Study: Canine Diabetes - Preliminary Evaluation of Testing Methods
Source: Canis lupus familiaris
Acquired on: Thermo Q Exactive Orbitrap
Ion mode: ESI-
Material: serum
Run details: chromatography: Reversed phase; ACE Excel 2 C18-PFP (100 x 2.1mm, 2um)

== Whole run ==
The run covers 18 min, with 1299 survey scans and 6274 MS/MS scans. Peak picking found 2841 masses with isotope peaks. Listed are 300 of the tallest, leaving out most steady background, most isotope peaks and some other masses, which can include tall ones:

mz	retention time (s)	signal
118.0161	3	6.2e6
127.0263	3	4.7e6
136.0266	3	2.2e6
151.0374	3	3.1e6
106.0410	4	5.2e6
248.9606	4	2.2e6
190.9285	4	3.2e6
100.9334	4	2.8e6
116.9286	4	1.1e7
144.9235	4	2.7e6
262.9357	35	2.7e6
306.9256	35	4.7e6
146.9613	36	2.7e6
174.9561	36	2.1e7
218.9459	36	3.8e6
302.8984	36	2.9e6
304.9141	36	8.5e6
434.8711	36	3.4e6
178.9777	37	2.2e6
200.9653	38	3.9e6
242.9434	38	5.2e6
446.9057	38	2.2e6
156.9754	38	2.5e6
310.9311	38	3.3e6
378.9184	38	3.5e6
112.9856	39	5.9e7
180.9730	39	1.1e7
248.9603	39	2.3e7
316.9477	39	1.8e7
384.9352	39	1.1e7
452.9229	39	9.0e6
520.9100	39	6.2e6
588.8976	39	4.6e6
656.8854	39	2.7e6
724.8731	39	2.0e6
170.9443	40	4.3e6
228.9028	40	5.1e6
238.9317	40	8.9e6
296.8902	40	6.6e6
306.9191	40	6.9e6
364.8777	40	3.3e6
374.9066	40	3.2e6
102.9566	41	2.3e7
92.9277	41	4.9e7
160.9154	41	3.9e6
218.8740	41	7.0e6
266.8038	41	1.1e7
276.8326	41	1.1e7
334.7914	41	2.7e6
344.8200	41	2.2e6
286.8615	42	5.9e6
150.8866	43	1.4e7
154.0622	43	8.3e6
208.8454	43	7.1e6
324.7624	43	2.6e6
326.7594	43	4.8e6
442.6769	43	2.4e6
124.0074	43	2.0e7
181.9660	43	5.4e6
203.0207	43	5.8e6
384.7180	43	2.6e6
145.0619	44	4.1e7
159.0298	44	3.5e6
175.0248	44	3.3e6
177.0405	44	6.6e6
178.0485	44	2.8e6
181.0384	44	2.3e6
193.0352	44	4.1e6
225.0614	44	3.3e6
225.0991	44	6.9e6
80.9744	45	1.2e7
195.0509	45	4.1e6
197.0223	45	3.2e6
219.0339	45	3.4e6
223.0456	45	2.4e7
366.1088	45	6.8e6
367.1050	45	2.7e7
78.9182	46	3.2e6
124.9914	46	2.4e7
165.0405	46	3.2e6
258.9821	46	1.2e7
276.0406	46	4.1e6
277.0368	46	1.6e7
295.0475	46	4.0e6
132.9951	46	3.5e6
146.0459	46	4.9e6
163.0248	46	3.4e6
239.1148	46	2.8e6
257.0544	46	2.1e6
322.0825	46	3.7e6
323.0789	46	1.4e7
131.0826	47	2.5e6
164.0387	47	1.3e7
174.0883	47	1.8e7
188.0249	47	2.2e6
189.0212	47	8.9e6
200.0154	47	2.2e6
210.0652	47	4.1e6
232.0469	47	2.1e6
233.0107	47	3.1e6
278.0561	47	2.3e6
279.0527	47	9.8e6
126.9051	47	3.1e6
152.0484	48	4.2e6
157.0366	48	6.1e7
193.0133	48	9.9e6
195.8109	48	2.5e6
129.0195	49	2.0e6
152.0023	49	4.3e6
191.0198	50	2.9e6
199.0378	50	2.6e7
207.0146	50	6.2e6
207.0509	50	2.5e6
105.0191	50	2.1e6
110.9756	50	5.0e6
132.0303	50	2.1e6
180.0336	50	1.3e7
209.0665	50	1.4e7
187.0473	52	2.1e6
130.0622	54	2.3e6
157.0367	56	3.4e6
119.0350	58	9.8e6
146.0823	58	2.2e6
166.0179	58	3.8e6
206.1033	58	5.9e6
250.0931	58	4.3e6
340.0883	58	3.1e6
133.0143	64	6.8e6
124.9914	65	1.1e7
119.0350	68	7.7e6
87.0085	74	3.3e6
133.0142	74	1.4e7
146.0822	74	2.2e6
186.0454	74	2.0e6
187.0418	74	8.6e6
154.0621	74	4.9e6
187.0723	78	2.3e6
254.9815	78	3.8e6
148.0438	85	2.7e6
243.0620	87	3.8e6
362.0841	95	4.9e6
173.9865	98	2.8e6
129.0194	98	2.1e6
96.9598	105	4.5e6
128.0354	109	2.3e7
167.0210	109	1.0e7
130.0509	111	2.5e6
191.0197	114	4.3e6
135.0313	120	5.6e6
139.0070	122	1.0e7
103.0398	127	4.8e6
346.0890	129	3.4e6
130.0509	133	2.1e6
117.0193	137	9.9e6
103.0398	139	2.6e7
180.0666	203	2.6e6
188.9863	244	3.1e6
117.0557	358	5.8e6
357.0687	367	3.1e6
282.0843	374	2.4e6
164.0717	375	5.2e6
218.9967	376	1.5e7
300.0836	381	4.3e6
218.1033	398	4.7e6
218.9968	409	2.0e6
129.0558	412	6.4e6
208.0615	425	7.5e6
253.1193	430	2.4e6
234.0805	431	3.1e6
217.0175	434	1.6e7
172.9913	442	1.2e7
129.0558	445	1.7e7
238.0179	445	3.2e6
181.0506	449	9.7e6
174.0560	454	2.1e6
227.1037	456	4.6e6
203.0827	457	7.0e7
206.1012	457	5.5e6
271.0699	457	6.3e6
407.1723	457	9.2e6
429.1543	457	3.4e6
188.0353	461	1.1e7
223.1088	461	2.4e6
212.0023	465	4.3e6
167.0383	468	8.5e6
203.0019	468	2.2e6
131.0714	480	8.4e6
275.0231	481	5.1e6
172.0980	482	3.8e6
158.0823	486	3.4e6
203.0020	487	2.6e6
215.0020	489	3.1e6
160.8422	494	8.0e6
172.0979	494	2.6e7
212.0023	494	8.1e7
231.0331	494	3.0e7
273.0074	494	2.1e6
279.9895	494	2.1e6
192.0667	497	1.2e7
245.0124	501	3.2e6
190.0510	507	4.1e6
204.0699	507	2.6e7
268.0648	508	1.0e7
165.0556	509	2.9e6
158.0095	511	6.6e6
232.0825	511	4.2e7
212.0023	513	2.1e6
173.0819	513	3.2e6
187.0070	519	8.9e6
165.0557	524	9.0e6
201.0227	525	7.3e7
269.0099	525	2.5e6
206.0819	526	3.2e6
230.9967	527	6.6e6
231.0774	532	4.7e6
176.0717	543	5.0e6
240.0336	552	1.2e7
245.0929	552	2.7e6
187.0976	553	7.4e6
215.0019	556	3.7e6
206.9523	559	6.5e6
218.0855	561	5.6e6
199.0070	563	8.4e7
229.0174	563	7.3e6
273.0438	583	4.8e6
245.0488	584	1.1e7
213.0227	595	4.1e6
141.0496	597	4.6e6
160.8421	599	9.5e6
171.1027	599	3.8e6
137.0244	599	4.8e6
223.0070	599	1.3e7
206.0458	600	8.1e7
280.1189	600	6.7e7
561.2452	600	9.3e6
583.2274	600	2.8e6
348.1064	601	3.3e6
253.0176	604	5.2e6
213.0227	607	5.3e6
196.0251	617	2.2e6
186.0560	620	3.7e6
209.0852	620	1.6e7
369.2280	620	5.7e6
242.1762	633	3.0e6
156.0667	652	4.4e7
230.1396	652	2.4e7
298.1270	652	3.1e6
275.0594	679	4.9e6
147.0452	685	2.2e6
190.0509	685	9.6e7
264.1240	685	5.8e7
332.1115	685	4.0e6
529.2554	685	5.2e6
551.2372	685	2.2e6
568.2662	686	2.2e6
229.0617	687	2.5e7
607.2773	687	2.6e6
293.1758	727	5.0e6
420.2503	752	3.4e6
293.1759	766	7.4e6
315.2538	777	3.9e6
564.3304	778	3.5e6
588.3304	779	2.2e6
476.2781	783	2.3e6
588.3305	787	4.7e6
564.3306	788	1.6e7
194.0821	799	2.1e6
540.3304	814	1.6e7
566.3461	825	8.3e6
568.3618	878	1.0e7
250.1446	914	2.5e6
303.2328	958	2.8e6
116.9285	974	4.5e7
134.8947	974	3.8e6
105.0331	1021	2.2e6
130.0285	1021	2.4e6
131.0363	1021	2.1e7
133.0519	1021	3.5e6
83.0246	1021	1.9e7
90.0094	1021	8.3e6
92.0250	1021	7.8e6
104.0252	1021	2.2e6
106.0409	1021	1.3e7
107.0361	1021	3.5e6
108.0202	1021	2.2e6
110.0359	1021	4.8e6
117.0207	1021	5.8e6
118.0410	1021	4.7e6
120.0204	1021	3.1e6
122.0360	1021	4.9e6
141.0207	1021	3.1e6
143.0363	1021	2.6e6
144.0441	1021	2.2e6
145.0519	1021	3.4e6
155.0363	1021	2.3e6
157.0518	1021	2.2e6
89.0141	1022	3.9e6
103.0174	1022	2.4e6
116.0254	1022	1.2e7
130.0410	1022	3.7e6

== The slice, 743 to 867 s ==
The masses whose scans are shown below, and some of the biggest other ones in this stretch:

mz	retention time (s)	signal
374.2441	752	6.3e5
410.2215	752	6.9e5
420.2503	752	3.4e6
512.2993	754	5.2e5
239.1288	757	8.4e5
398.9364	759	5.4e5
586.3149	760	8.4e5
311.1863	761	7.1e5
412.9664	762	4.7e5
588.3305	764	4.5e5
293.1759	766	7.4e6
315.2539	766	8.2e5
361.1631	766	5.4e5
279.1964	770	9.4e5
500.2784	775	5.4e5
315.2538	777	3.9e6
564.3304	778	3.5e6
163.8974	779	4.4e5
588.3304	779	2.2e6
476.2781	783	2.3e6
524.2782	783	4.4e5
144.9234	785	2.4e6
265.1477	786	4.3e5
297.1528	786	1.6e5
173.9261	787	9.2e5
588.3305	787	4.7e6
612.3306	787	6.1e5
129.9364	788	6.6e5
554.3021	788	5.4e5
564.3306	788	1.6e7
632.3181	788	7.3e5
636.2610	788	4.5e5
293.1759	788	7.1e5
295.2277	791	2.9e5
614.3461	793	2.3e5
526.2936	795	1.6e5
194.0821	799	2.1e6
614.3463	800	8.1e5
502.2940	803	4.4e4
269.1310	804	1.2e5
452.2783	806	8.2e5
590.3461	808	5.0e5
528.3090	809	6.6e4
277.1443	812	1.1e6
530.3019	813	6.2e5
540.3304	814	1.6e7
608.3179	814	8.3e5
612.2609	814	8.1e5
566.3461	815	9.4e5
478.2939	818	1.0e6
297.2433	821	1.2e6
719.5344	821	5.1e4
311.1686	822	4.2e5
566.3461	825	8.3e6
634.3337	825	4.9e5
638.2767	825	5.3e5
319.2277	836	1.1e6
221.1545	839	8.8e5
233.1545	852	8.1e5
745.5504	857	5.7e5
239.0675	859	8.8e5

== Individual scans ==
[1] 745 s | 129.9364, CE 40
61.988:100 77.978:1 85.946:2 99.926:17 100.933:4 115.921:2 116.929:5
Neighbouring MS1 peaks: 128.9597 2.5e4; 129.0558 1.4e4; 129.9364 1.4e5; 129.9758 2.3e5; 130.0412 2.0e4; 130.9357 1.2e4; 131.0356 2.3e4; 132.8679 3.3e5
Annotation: Likely inorganic or metal-containing ion. The spectrum may be mixed.

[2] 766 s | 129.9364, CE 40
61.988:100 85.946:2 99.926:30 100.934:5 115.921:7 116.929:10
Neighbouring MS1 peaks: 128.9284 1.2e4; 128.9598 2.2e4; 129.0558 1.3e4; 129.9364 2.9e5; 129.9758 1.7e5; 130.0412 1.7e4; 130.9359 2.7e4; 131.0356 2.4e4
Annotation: Likely inorganic or metal-containing ion.

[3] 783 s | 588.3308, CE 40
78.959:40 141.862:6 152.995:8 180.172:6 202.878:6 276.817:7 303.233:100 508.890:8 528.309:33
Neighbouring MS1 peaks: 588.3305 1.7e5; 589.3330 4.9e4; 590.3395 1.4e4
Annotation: [M+HCOO]- of LPC 20:4, C28H50NO7P (rule-based lipid annotation).
Assigned peaks: m/z 78.959 O3P-; m/z 303.233 C20H31O2-; m/z 528.309 C27H47NO7P- (C2H4O2 lost)

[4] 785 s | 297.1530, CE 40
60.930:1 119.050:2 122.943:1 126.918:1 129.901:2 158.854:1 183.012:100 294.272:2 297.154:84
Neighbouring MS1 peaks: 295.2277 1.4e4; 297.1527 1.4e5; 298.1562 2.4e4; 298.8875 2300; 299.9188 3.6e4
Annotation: Ion C16H25O3S-, likely [M-H]- of C16H26O3S; structure open.
Chance of each structure for C16H26O3S [M-H]-: 4-decan-3-ylbenzenesulfonic acid, CCCCCCCC(CC)c1ccc(S(=O)(=O)O)cc1: 28%; C10-LAS, CCCCCCC(CCC)c1ccc(S(=O)(=O)O)cc1: 12%; 4-decan-5-ylbenzenesulfonic acid, CCCCCC(CCCC)c1ccc(S(=O)(=O)O)cc1: 6%; 4-(7-methylnonan-3-yl)benzenesulfonic acid, CCC(C)CCCC(CC)c1ccc(S(=O)(=O)O)cc1: 4%; none of these: 50%
Assigned peaks: m/z 183.012 C8H7O3S- (C8H18 lost); m/z 297.154 precursor

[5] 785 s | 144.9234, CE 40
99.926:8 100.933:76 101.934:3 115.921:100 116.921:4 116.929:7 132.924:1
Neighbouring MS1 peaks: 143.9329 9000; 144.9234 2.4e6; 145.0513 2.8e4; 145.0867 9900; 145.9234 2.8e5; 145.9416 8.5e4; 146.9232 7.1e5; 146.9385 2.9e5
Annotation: Likely inorganic or metal-containing ion.

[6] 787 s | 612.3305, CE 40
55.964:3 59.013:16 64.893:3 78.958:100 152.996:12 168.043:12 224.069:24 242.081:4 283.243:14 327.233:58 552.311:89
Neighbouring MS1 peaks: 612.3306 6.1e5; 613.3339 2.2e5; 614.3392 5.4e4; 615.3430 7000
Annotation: LPC 22:6, C30H50NO7P, [M+HCOO]-; lysophosphatidylcholine by its class-specific fragments. Double-bond position and branching are not determined.
Assigned peaks: m/z 59.013 C2H3O2-; m/z 78.958 O3P-; m/z 152.996 C3H6O5P-; m/z 168.043 C4H11NO4P-; m/z 224.069 C7H15NO5P-; m/z 242.081 C7H17NO6P-; m/z 283.243 C21H31-; m/z 327.233 C22H31O2-; m/z 552.311 C29H47NO7P- (C2H4O2 lost)

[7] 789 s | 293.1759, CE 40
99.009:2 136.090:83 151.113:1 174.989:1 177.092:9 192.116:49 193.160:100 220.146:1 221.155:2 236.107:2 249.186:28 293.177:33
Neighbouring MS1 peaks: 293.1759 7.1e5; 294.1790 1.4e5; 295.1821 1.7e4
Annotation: Ion C17H25O4-, likely [M-H]- of C17H26O4; structure open.
Assigned peaks: m/z 136.090 C9H12O-•; m/z 177.092 C11H13O2- (C6H12O2 lost); m/z 192.116 C12H16O2-•; m/z 193.160 C13H21O- (C4H4O3 lost); m/z 249.186 C16H25O2- (CO2 lost); m/z 293.177 precursor

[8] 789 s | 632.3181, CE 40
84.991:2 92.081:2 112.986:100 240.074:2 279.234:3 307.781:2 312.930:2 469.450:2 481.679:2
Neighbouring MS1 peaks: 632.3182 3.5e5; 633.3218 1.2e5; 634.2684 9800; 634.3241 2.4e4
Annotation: Composition C28H52NNaO11P-; not identified further. Another ion of the same compound would help confirm this.
Assigned peaks: m/z 112.986 C2H2NaO4-

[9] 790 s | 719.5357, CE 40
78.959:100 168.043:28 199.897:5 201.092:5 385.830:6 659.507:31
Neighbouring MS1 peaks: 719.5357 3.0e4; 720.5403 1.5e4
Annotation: Likely the lipid SM 32:1;O2 (C37H75N2O6P, [M+HCOO]-).
Assigned peaks: m/z 78.959 O3P-; m/z 168.043 C4H11NO4P-; m/z 201.092 C13H13O2-

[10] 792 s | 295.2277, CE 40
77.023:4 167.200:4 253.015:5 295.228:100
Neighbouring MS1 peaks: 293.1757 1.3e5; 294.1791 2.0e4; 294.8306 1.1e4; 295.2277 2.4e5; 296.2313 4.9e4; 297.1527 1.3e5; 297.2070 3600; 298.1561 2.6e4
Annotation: Tentative composition C18H31O3-.

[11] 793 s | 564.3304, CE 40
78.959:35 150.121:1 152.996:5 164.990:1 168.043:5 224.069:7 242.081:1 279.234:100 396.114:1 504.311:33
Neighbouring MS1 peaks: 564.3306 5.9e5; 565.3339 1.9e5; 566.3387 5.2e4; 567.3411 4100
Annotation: Level 3: LPC 18:2 | C26H50NO7P | [M+HCOO]-.
Assigned peaks: m/z 78.959 O3P-; m/z 152.996 C3H6O5P-; m/z 168.043 C4H11NO4P-; m/z 224.069 C7H15NO5P-; m/z 279.234 C18H31O2-; m/z 504.311 C25H47NO7P- (C2H4O2 lost)

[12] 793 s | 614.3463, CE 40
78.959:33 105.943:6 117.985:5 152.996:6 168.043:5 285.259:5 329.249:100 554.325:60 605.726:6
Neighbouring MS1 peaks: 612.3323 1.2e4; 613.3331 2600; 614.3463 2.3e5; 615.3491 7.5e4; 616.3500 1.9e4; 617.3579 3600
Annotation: lysophosphatidylcholine; LPC 22:5; C30H52NO7P; [M+HCOO]-.
Assigned peaks: m/z 78.959 O3P-; m/z 152.996 C3H6O5P-; m/z 168.043 C4H11NO4P-; m/z 285.259 C21H33-; m/z 329.249 C22H33O2-; m/z 554.325 C29H49NO7P- (C2H4O2 lost)

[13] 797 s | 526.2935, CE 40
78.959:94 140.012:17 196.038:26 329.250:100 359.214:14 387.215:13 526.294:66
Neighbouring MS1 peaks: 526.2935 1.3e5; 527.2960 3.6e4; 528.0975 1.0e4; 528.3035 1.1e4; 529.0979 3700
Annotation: lysophosphatidylethanolamine; LPE 22:5; C27H46NO7P; [M-H]-. Double-bond position and branching are not determined.
Assigned peaks: m/z 78.959 O3P-; m/z 140.012 C2H7NO4P-; m/z 196.038 C5H11NO5P-; m/z 526.294 precursor

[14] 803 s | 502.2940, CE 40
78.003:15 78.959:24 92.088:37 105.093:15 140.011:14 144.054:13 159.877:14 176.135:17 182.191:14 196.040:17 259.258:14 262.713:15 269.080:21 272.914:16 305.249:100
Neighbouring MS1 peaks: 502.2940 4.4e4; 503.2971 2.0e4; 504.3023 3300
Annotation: LPE 20:3, C25H46NO7P, [M-H]-; lysophosphatidylethanolamine by its class-specific fragments.
Assigned peaks: m/z 78.959 O3P-; m/z 140.011 C2H7NO4P-; m/z 182.191 C12H24N-; m/z 269.080 C9H18O7P-; m/z 305.249 C20H33O2- (C5H12NO5P lost)

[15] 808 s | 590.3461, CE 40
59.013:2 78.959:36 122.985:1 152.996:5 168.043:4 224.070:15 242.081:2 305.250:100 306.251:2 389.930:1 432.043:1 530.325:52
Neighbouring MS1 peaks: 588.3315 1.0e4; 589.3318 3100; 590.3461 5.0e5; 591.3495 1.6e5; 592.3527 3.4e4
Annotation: LPC 20:3, C28H52NO7P, [M+HCOO]-; lysophosphatidylcholine by its class-specific fragments.
Assigned peaks: m/z 78.959 O3P-; m/z 152.996 C3H6O5P-; m/z 168.043 C4H11NO4P-; m/z 224.070 C7H15NO5P-; m/z 305.250 C20H33O2-; m/z 530.325 C27H49NO7P- (C2H4O2 lost)

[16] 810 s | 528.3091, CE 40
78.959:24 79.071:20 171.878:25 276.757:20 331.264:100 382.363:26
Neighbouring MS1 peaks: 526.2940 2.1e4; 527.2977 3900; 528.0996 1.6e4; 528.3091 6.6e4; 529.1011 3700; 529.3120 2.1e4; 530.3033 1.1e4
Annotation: A weak lead: LPE 22:4, C27H48NO7P, [M-H]-.
Assigned peaks: m/z 78.959 O3P-; m/z 331.264 C22H35O2- (C5H12NO5P lost)

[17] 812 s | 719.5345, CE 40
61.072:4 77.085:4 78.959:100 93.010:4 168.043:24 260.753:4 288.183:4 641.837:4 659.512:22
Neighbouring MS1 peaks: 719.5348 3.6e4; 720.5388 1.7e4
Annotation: sphingomyelin; SM 32:1;O2; C37H75N2O6P; [M+HCOO]-.
Assigned peaks: m/z 78.959 O3P-; m/z 168.043 C4H11NO4P-; m/z 288.183 C14H26NO5-; m/z 659.512 C36H72N2O6P- (C2H4O2 lost)

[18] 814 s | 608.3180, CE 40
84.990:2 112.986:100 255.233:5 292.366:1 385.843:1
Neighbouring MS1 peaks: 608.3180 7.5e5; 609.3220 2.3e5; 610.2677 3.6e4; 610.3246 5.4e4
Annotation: Composition C26H52NNaO11P-; not identified further. Another ion of the same compound would help confirm this.
Assigned peaks: m/z 112.986 C2H2NaO4-; m/z 255.233 C16H31O2-

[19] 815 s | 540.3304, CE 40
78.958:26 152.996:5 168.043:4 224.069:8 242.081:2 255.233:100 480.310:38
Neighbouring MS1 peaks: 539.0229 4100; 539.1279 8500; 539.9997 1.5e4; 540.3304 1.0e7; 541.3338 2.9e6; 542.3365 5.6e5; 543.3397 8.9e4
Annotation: LPC 16:0, C24H50NO7P, [M+HCOO]-; lysophosphatidylcholine by its class-specific fragments.
Assigned peaks: m/z 78.958 O3P-; m/z 152.996 C3H6O5P-; m/z 224.069 C7H15NO5P-; m/z 255.233 C16H31O2-; m/z 480.310 C23H47NO7P- (C2H4O2 lost)

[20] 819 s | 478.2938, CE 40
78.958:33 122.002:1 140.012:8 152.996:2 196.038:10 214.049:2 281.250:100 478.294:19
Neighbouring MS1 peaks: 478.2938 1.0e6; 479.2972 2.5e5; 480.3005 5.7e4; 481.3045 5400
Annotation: Fragments are those of a lysophosphatidylethanolamine. Mass fits LPE 18:1, C23H46NO7P, as [M-H]-. Double-bond position and branching are not determined.
Assigned peaks: m/z 78.958 O3P-; m/z 140.012 C2H7NO4P-; m/z 196.038 C5H11NO5P-; m/z 281.250 C18H33O2- (C5H12NO5P lost); m/z 478.294 precursor

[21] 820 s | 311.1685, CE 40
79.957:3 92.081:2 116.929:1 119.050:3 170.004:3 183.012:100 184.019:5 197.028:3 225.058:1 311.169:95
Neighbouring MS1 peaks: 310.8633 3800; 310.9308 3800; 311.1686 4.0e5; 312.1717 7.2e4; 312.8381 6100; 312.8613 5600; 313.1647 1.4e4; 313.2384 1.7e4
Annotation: Ion C17H27O3S-, likely [M-H]- of C17H28O3S; structure open. Class: Benzene and substituted derivatives.
Chance of each structure for C17H28O3S [M-H]-: 4-undecan-3-ylbenzenesulfonic acid, CCCCCCCCC(CC)c1ccc(S(=O)(=O)O)cc1: 13%; 4-undecan-6-ylbenzenesulfonic acid, CCCCCC(CCCCC)c1ccc(S(=O)(=O)O)cc1: 11%; C11-LAS, CCCCCCC(CCCC)c1ccc(S(=O)(=O)O)cc1: 7%; 4-undecan-2-ylbenzenesulfonic acid, CCCCCCCCCC(C)c1ccc(S(=O)(=O)O)cc1: 7%; none of these: 62%
Assigned peaks: m/z 183.012 C8H7O3S- (C9H20 lost); m/z 311.169 precursor

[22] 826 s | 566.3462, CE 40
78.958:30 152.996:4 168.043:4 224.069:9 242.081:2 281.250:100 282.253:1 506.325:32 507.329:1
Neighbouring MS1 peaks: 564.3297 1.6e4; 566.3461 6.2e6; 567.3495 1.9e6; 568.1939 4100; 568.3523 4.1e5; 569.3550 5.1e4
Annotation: LPC 18:1, C26H52NO7P, [M+HCOO]-; lysophosphatidylcholine by its class-specific fragments.
Assigned peaks: m/z 78.958 O3P-; m/z 168.043 C4H11NO4P-; m/z 224.069 C7H15NO5P-; m/z 281.250 C18H33O2-; m/z 506.325 C25H49NO7P- (C2H4O2 lost)

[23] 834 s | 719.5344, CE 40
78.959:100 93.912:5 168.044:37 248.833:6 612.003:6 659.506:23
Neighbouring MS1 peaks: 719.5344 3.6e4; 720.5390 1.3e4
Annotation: Likely the lipid SM 32:1;O2 (C37H75N2O6P, [M+HCOO]-).
Assigned peaks: m/z 78.959 O3P-; m/z 168.044 C4H11NO4P-

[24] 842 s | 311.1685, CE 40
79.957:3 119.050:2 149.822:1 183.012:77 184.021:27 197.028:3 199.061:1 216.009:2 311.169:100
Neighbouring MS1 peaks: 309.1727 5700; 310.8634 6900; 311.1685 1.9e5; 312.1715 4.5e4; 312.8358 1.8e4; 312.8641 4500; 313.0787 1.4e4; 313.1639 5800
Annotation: Ion C17H27O3S-, likely [M-H]- of C17H28O3S; structure open.
Chance of each structure for C17H28O3S [M-H]-: 4-undecan-3-ylbenzenesulfonic acid, CCCCCCCCC(CC)c1ccc(S(=O)(=O)O)cc1: 13%; 4-undecan-6-ylbenzenesulfonic acid, CCCCCC(CCCCC)c1ccc(S(=O)(=O)O)cc1: 11%; C11-LAS, CCCCCCC(CCCC)c1ccc(S(=O)(=O)O)cc1: 7%; 4-undecan-2-ylbenzenesulfonic acid, CCCCCCCCCC(C)c1ccc(S(=O)(=O)O)cc1: 7%; none of these: 62%
Assigned peaks: m/z 183.012 C8H7O3S- (C9H20 lost); m/z 184.021 C8H8O3S-•; m/z 311.169 precursor

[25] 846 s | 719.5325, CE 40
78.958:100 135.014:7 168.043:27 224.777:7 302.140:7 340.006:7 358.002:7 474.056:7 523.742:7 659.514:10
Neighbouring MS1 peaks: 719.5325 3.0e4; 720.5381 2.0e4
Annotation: Likely the lipid SM 32:1;O2 (C37H75N2O6P, [M+HCOO]-).
Assigned peaks: m/z 78.958 O3P-; m/z 168.043 C4H11NO4P-; m/z 302.140 C17H20NO4-; m/z 659.514 C36H72N2O6P- (C2H4O2 lost)

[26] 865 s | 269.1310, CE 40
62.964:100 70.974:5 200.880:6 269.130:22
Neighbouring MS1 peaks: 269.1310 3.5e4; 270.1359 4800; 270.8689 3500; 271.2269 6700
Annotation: Ion C14H22O3P-, likely [M-H]- of C14H23O3P; structure open. Class: Benzene and substituted derivatives.

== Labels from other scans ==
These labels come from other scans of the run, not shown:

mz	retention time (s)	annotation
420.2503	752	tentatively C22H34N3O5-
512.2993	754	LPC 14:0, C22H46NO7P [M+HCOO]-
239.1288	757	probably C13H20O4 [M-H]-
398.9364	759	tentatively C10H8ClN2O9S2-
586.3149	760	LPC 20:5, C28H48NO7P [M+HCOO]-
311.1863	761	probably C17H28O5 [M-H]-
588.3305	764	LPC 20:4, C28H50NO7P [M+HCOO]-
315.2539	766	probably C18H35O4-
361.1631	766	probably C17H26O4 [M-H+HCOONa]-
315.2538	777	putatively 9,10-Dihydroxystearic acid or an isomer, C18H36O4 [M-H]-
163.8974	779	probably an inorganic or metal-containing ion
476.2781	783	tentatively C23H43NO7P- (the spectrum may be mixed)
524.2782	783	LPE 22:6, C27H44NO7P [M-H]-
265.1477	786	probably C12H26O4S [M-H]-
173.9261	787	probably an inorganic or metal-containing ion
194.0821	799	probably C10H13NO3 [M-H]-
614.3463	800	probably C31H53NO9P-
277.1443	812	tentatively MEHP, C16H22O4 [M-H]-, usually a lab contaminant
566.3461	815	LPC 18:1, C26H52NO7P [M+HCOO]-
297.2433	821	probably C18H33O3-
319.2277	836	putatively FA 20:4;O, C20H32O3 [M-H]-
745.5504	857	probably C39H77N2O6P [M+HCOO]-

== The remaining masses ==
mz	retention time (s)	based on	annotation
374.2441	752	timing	probably [M-H]- of the molecule that gives 420.2503 (tentatively C21H33N3O3)
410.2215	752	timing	probably [M+Cl]- of the molecule that gives 420.2503 (tentatively C21H33N3O3)
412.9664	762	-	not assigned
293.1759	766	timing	probably [M-H]- of the molecule that gives 361.1631 (C17H26O4)
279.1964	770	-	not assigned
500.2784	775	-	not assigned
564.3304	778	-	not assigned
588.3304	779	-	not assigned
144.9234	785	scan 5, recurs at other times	probably an inorganic or metal-containing ion (perhaps background, or a peak's tail)
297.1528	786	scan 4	probably C16H26O3S [M-H]-
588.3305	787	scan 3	LPC 20:4, C28H50NO7P [M+HCOO]-
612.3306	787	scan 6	LPC 22:6, C30H50NO7P [M+HCOO]-
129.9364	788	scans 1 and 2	probably an inorganic or metal-containing ion
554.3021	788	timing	probably [M+Cl]- of the molecule that gives 564.3306 (LPC 18:2)
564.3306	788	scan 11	LPC 18:2, C26H50NO7P [M+HCOO]-
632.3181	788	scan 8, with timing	probably [M+HCOO+HCOONa]- of the molecule that gives 564.3306 (LPC 18:2)
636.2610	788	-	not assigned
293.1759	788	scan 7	probably C17H26O4 [M-H]-
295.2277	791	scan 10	tentatively C18H31O3-
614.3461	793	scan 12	LPC 22:5, C30H52NO7P [M+HCOO]-
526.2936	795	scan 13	LPE 22:5, C27H46NO7P [M-H]-
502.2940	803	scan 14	LPE 20:3, C25H46NO7P [M-H]-
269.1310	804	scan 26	probably C14H23O3P [M-H]-
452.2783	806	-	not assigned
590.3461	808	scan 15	LPC 20:3, C28H52NO7P [M+HCOO]-
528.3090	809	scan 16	tentatively LPE 22:4, C27H48NO7P [M-H]-
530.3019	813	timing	probably [M+Cl]- of the molecule that gives 540.3304 (LPC 16:0)
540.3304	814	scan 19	LPC 16:0, C24H50NO7P [M+HCOO]-
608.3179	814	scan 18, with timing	probably [M+HCOO+HCOONa]- of the molecule that gives 540.3304 (LPC 16:0)
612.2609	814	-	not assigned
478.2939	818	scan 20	LPE 18:1, C23H46NO7P [M-H]-
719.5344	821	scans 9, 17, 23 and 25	likely SM 32:1;O2, C37H75N2O6P [M+HCOO]-
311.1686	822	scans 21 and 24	probably C17H28O3S [M-H]-
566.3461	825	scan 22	LPC 18:1, C26H52NO7P [M+HCOO]-
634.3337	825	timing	probably [M+HCOO+HCOONa]- of the molecule that gives 566.3461 (LPC 18:1)
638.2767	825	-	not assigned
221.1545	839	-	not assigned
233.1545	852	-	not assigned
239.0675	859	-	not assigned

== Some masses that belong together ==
- At 752 s, 3 masses probably come from one molecule, C21H33N3O3: 420.2503 [M+HCOO]-, 374.2441 [M-H]- and 410.2215 [M+Cl]-.
- At 766 s, 2 masses probably come from one molecule, C17H26O4: 361.1631 [M-H+HCOONa]- and 293.1759 [M-H]-.
- At 788 s, 3 masses probably come from one molecule, LPC 18:2 (C26H50NO7P): 564.3306 [M+HCOO]-, 554.3021 [M+Cl]- and 632.3181 [M+HCOO+HCOONa]-.
- At 814 s, 3 masses probably come from one molecule, LPC 16:0 (C24H50NO7P): 540.3304 [M+HCOO]-, 530.3019 [M+Cl]- and 608.3179 [M+HCOO+HCOONa]-.
- At 825 s, 2 masses probably come from one molecule, LPC 18:1 (C26H52NO7P): 566.3461 [M+HCOO]- and 634.3337 [M+HCOO+HCOONa]-.